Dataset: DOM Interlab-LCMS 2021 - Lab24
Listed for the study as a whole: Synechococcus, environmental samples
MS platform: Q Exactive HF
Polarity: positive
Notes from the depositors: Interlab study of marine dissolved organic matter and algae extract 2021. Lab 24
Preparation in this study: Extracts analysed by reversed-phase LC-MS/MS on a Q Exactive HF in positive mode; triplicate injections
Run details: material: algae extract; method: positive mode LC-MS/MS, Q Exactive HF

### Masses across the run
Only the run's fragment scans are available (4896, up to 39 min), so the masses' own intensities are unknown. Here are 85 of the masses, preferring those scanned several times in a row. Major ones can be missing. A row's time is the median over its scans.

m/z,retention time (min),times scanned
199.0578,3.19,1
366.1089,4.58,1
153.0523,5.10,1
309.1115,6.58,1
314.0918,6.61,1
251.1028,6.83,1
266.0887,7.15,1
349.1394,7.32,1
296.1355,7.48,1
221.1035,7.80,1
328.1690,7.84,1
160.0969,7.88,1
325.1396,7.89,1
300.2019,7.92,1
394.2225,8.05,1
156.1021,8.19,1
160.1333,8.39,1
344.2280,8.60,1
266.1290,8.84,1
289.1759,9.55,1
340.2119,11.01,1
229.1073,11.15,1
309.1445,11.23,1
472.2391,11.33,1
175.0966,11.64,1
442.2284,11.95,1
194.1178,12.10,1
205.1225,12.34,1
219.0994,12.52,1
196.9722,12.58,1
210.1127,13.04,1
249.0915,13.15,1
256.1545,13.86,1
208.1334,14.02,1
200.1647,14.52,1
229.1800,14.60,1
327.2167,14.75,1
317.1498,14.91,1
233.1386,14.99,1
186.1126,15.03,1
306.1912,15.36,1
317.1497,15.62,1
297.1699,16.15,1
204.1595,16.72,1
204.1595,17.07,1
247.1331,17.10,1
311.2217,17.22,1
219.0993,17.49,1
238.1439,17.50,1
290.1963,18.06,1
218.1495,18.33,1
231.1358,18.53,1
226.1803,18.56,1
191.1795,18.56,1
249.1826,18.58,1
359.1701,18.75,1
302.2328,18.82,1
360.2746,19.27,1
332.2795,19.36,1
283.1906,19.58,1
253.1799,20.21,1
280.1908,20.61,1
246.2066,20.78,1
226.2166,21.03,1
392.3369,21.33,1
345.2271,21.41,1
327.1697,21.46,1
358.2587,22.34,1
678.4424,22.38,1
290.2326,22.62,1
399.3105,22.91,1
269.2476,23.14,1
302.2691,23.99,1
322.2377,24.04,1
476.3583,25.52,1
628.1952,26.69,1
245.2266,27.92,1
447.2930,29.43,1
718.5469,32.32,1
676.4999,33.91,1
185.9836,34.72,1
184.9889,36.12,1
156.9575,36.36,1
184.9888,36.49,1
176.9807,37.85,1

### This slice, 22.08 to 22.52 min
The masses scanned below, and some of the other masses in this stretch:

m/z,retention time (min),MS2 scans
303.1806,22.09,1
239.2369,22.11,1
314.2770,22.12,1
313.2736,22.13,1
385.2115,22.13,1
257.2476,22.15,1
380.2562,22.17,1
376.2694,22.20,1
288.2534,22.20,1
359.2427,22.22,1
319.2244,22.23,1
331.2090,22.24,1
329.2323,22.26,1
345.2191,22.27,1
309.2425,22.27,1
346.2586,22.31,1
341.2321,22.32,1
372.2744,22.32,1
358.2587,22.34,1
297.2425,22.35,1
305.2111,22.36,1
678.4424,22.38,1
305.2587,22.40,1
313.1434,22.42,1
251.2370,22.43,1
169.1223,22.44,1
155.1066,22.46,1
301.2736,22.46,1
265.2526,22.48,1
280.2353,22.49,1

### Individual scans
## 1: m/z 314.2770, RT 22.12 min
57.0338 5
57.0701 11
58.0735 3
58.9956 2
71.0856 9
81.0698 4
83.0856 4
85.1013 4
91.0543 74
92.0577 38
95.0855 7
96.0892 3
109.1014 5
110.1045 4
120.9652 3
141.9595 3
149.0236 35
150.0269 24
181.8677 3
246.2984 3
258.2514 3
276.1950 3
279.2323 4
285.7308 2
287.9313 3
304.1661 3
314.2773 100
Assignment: The ion is C19H37O3+. What was isolated is the M+1 isotope of that ion.

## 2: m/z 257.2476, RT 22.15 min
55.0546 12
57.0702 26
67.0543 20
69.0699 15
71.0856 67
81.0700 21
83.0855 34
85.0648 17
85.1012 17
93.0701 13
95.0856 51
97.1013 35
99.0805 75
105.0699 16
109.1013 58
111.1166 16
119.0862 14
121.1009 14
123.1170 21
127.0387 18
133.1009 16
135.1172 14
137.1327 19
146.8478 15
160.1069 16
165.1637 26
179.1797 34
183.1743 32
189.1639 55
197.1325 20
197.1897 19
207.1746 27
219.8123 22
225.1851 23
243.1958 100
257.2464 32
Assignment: Ion C16H33O2+, likely [M+H]+ of C16H32O2; structure open.
Peaks: 55.0546: C4H7+; 57.0702: C4H9+; 67.0543: C5H7+; 69.0699: C5H9+; 71.0856: C5H11+; 81.0700: C6H9+; 83.0855: C6H11+; 85.0648: C5H9O+; 85.1012: C6H13+; 93.0701: C7H9+; 95.0856: C7H11+; 97.1013: C7H13+; 99.0805: C6H11O+; 109.1013: C8H13+; 111.1166: C8H15+; 123.1170: C9H15+; 135.1172: C10H15+; 137.1327: C10H17+; 179.1797: C13H23+; 183.1743: C12H23O+; 197.1897: C13H25O+; 257.2464: precursor

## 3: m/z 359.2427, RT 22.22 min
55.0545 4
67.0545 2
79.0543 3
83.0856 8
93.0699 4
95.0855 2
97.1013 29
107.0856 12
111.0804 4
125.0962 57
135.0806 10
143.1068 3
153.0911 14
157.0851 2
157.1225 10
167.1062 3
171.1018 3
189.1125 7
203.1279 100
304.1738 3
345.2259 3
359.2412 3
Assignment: Ion C19H35O6+, likely [M+H]+ of C19H34O6; structure open. Class: Fatty Acyls.
Peaks: 83.0856: C6H11+; 97.1013: C7H13+; 107.0856: C8H11+; 125.0962: C8H13O+; 135.0806: C9H11O+; 153.0911: C9H13O2+; 157.1225: C9H17O2+; 189.1125: C9H17O4+; 203.1279: C10H19O4+; 359.2412: precursor

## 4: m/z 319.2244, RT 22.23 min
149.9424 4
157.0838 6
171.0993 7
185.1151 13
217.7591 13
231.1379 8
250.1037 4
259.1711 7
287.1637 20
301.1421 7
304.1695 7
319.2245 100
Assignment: The ion is C18H32NaO3+. This ion alone may not settle the call.

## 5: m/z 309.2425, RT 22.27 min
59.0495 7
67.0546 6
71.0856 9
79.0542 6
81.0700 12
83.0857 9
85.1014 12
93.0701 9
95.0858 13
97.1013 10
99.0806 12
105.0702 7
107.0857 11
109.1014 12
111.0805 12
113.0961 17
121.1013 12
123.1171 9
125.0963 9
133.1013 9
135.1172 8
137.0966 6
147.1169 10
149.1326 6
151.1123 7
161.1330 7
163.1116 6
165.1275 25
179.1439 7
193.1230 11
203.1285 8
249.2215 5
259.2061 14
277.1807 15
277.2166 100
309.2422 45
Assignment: The ion is C19H33O3+.
Peaks: 59.0495: C3H7O+; 67.0546: C5H7+; 71.0856: C5H11+; 79.0542: C6H7+; 81.0700: C6H9+; 83.0857: C6H11+; 85.1014: C6H13+; 93.0701: C7H9+; 95.0858: C7H11+; 97.1013: C7H13+; 99.0806: C6H11O+; 105.0702: C8H9+; 107.0857: C8H11+; 109.1014: C8H13+; 111.0805: C7H11O+; 113.0961: C7H13O+; 123.1171: C9H15+; 125.0963: C8H13O+; 133.1013: C10H13+; 135.1172: C10H15+; 137.0966: C9H13O+; 147.1169: C11H15+; 149.1326: C11H17+; 151.1123: C10H15O+; 161.1330: C12H17+; 163.1116: C11H15O+; 165.1275: C11H17O+; 179.1439: C12H19O+; 193.1230: C12H17O2+; 249.2215: C17H29O+; 259.2061: C18H27O+; 277.2166: C18H29O2+; 309.2422: precursor

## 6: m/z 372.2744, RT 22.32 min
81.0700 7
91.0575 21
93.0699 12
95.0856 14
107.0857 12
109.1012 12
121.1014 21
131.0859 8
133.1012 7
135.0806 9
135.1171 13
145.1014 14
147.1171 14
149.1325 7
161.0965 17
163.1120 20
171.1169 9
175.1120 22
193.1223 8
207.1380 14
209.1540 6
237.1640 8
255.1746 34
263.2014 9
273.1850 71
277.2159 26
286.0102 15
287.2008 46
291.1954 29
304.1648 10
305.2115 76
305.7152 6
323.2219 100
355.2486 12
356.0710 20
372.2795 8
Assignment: Ion C20H38NO5+, likely [M+NH4]+ of C20H34O5; structure open.
Peaks: 81.0700: C6H9+; 93.0699: C7H9+; 95.0856: C7H11+; 107.0857: C8H11+; 109.1012: C8H13+; 131.0859: C10H11+; 133.1012: C10H13+; 135.0806: C9H11O+; 135.1171: C10H15+; 145.1014: C11H13+; 147.1171: C11H15+; 149.1325: C11H17+; 161.0965: C11H13O+; 163.1120: C11H15O+; 171.1169: C13H15+; 175.1120: C12H15O+; 193.1223: C12H17O2+; 209.1540: C13H21O2+; 255.1746: C18H23O+; 263.2014: C17H27O2+; 273.1850: C18H25O2+; 277.2159: C18H29O2+; 287.2008: C19H27O2+; 291.1954: C18H27O3+; 305.2115: C19H29O3+; 323.2219: C19H31O4+; 355.2486: C20H35O5+

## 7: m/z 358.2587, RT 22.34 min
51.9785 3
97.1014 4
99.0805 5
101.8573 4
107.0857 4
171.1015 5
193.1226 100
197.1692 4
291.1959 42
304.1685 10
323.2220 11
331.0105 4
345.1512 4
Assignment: Ion formula probably C19H36NO5+.
Peaks: 99.0805: C6H11O+; 107.0857: C8H11+; 171.1015: C9H15O3+; 193.1226: C12H17O2+; 291.1959: C18H27O3+; 323.2220: C19H31O4+

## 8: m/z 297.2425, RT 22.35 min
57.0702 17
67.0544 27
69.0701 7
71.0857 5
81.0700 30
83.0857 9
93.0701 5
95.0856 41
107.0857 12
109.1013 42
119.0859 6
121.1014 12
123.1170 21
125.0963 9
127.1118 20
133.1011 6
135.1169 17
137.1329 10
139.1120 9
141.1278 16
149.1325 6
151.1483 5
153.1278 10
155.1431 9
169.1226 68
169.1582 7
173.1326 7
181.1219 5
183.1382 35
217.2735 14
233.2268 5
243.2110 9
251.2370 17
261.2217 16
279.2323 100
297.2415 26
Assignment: The ion is C18H33O3+.
Peaks: 57.0702: C4H9+; 67.0544: C5H7+; 69.0701: C5H9+; 71.0857: C5H11+; 81.0700: C6H9+; 83.0857: C6H11+; 93.0701: C7H9+; 95.0856: C7H11+; 107.0857: C8H11+; 109.1013: C8H13+; 119.0859: C9H11+; 123.1170: C9H15+; 125.0963: C8H13O+; 127.1118: C8H15O+; 133.1011: C10H13+; 135.1169: C10H15+; 137.1329: C10H17+; 139.1120: C9H15O+; 141.1278: C9H17O+; 149.1325: C11H17+; 151.1483: C11H19+; 153.1278: C10H17O+; 155.1431: C10H19O+; 169.1226: C10H17O2+; 169.1582: C11H21O+; 181.1219: C11H17O2+; 183.1382: C11H19O2+; 233.2268: C17H29+; 243.2110: C18H27+; 251.2370: C17H31O+; 261.2217: C18H29O+; 279.2323: C18H31O2+; 297.2415: precursor

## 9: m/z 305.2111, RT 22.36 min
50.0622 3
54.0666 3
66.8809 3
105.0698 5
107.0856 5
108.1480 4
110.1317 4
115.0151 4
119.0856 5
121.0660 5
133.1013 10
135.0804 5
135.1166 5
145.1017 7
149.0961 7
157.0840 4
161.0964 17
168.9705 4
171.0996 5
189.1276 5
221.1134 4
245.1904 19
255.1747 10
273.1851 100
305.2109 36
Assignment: The ion is C19H29O3+.
Peaks: 105.0698: C8H9+; 107.0856: C8H11+; 119.0856: C9H11+; 133.1013: C10H13+; 135.0804: C9H11O+; 135.1166: C10H15+; 145.1017: C11H13+; 149.0961: C10H13O+; 161.0964: C11H13O+; 189.1276: C13H17O+; 245.1904: C17H25O+; 255.1747: C18H23O+; 273.1851: C18H25O2+; 305.2109: precursor
Candidates for C19H28O3 [M+H]+, with the chance of each: CCC=CC=C1C(=O)C=CC1CCCCCCCC(=O)OC (0.15); CCC1C=CC(=O)C1=CC=CCCCCCCCC(=O)OC (0.03); not listed (0.82)

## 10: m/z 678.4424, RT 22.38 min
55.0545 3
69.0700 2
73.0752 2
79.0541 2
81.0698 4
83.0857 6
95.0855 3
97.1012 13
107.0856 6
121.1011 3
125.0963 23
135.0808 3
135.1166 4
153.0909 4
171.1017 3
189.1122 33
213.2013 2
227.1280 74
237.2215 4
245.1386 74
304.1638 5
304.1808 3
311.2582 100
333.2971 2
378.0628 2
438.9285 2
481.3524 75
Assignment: Ion C34H64NO12+, likely [M+NH4]+ of C34H60O12; structure open.
Peaks: 83.0857: C6H11+; 97.1012: C7H13+; 107.0856: C8H11+; 125.0963: C8H13O+; 189.1122: C9H17O4+; 227.1280: C12H19O4+; 237.2215: C16H29O+; 245.1386: C12H21O5+; 311.2582: C19H35O3+; 481.3524: C28H49O6+

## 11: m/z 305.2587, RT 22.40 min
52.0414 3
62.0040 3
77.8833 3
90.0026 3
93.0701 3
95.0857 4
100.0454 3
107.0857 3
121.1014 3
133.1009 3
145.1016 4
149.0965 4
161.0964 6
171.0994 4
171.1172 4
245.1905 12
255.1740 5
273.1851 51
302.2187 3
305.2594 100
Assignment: Small ions: 149.0965 C10H13O+, 145.1016 C11H13+, 133.1009 C10H13+, 107.0857 C8H11+, 95.0857 C7H11+, 93.0701 C7H9+.

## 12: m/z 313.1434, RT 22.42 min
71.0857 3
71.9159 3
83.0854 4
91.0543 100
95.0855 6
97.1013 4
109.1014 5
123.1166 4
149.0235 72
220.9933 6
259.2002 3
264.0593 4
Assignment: Benzyl butyl phthalate, CCCCOC(=O)c1ccccc1C(=O)OCc1ccccc1 or a close isomer (C19H20O4, [M+H]+). Class: Benzene and substituted derivatives.
Peaks: 83.0854: C6H11+; 91.0543: C7H7+; 95.0855: C7H11+; 109.1014: C8H13+; 149.0235: C8H5O3+

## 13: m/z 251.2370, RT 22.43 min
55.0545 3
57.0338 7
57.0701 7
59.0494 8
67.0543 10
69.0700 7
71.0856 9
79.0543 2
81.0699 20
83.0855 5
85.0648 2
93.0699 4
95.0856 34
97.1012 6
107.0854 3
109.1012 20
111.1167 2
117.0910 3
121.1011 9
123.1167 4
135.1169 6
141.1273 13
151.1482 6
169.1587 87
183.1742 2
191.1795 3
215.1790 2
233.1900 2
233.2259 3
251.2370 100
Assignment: The ion is C17H31O+. Class: Organooxygen compounds.
Peaks: 57.0338: C3H5O+; 57.0701: C4H9+; 59.0494: C3H7O+; 67.0543: C5H7+; 69.0700: C5H9+; 71.0856: C5H11+; 81.0699: C6H9+; 83.0855: C6H11+; 93.0699: C7H9+; 95.0856: C7H11+; 97.1012: C7H13+; 109.1012: C8H13+; 123.1167: C9H15+; 135.1169: C10H15+; 141.1273: C9H17O+; 151.1482: C11H19+; 169.1587: C11H21O+; 251.2370: precursor

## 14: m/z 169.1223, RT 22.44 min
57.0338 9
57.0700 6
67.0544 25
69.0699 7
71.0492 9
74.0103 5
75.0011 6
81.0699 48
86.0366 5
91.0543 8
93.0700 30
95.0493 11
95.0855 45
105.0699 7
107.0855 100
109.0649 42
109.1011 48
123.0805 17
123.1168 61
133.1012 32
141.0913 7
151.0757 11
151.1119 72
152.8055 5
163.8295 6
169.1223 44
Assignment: Ion C10H17O2+, likely [M+H]+ of C10H16O2; structure open.
Peaks: 57.0338: C3H5O+; 57.0700: C4H9+; 67.0544: C5H7+; 69.0699: C5H9+; 71.0492: C4H7O+; 81.0699: C6H9+; 91.0543: C7H7+; 93.0700: C7H9+; 95.0493: C6H7O+; 95.0855: C7H11+; 105.0699: C8H9+; 107.0855: C8H11+; 109.0649: C7H9O+; 109.1011: C8H13+; 123.0805: C8H11O+; 123.1168: C9H15+; 133.1012: C10H13+; 141.0913: C8H13O2+; 151.1119: C10H15O+; 169.1223: precursor

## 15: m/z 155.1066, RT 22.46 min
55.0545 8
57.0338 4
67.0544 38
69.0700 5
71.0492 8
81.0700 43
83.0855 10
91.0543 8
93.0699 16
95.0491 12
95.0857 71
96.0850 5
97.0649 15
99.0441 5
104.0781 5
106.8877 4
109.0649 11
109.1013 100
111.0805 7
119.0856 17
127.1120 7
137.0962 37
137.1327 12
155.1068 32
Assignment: Ion C9H15O2+, likely [M+H]+ of C9H14O2; structure open.
Peaks: 55.0545: C4H7+; 57.0338: C3H5O+; 67.0544: C5H7+; 69.0700: C5H9+; 71.0492: C4H7O+; 81.0700: C6H9+; 83.0855: C6H11+; 91.0543: C7H7+; 93.0699: C7H9+; 95.0491: C6H7O+; 95.0857: C7H11+; 97.0649: C6H9O+; 99.0441: C5H7O2+; 109.0649: C7H9O+; 109.1013: C8H13+; 111.0805: C7H11O+; 119.0856: C9H11+; 127.1120: C8H15O+; 137.0962: C9H13O+; 155.1068: precursor
Candidates for C9H14O2 [M+H]+, with the chance of each: 5-pent-1-enyloxolan-2-one, CCCC=CC1CCC(=O)O1 (0.18); not listed (0.82)

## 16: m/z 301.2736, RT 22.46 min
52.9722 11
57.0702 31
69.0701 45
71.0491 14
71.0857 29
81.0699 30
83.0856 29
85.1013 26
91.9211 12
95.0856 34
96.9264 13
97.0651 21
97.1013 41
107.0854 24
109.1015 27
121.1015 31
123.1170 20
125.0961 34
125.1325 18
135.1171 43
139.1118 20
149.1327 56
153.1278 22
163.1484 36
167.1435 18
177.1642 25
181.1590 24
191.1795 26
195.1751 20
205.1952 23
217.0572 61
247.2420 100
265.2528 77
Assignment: Ion C18H37O3+, likely [M+H]+ of C18H36O3; structure open. Class: Fatty Acyls.
Peaks: 57.0702: C4H9+; 69.0701: C5H9+; 71.0491: C4H7O+; 71.0857: C5H11+; 81.0699: C6H9+; 83.0856: C6H11+; 85.1013: C6H13+; 95.0856: C7H11+; 97.0651: C6H9O+; 97.1013: C7H13+; 107.0854: C8H11+; 109.1015: C8H13+; 123.1170: C9H15+; 125.0961: C8H13O+; 125.1325: C9H17+; 135.1171: C10H15+; 139.1118: C9H15O+; 149.1327: C11H17+; 153.1278: C10H17O+; 163.1484: C12H19+; 205.1952: C15H25+; 247.2420: C18H31+; 265.2528: C18H33O+

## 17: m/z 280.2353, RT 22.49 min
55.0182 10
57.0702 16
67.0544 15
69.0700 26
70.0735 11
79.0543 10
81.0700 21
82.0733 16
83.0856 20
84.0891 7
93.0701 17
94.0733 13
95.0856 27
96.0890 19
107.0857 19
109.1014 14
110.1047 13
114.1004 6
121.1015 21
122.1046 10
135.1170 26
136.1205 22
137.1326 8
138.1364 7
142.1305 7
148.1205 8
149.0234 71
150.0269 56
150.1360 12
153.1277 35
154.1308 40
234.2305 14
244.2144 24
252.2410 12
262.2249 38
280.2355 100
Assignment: The ion is C18H31O2+. What was isolated is the M+1 isotope of that ion.

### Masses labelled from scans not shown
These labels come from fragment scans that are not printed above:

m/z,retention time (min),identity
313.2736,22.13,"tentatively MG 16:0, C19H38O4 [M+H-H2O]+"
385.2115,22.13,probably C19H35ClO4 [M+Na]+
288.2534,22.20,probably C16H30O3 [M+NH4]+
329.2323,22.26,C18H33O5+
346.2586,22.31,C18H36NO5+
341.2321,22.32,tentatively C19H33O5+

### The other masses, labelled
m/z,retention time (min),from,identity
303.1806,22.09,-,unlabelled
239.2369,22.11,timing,probably [M+H-H2O]+ of the molecule that gives 257.2476 (C16H32O2)
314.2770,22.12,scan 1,perhaps an isotope peak of C19H37O3+
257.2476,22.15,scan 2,probably C16H32O2 [M+H]+
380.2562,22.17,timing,probably [M+NH4]+ of the molecule that gives 385.2115 (C19H35ClO4)
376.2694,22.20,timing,probably [M+NH4]+ of the molecule that gives 359.2427 (C19H34O6)
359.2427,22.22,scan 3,probably C19H34O6 [M+H]+
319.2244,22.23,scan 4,probably C18H32NaO3+
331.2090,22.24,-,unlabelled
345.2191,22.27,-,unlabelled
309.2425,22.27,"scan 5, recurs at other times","C19H33O3+ (perhaps background, or a peak's tail)"
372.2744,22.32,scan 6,probably C20H34O5 [M+NH4]+
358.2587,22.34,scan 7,tentatively C19H36NO5+
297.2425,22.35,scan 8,C18H33O3+
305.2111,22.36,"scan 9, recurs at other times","C19H29O3+ (perhaps background, or a peak's tail)"
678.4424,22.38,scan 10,probably C34H60O12 [M+NH4]+
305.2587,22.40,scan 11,unlabelled
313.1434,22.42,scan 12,"Benzyl butyl phthalate or an isomer, C19H20O4 [M+H]+, usually a lab contaminant"
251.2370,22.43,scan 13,C17H31O+
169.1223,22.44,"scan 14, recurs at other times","probably C10H16O2 [M+H]+ (perhaps background, or a peak's tail)"
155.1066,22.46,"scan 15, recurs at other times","probably C9H14O2 [M+H]+ (perhaps background, or a peak's tail)"
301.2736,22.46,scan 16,probably C18H36O3 [M+H]+
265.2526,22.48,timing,probably [M+H-2H2O]+ of the molecule that gives 301.2736 (C18H36O3)
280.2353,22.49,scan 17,perhaps an isotope peak of C18H31O2+

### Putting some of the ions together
- At 22.13 min, 2 masses probably come from one molecule, C19H35ClO4: 385.2115 [M+Na]+ and 380.2562 [M+NH4]+.
- At 22.15 min, 2 masses probably come from one molecule, C16H32O2: 257.2476 [M+H]+ and 239.2369 [M+H-H2O]+.
- At 22.22 min, 2 masses probably come from one molecule, C19H34O6: 359.2427 [M+H]+ and 376.2694 [M+NH4]+.
- At 22.46 min, 2 masses probably come from one molecule, C18H36O3: 301.2736 [M+H]+ and 265.2526 [M+H-2H2O]+.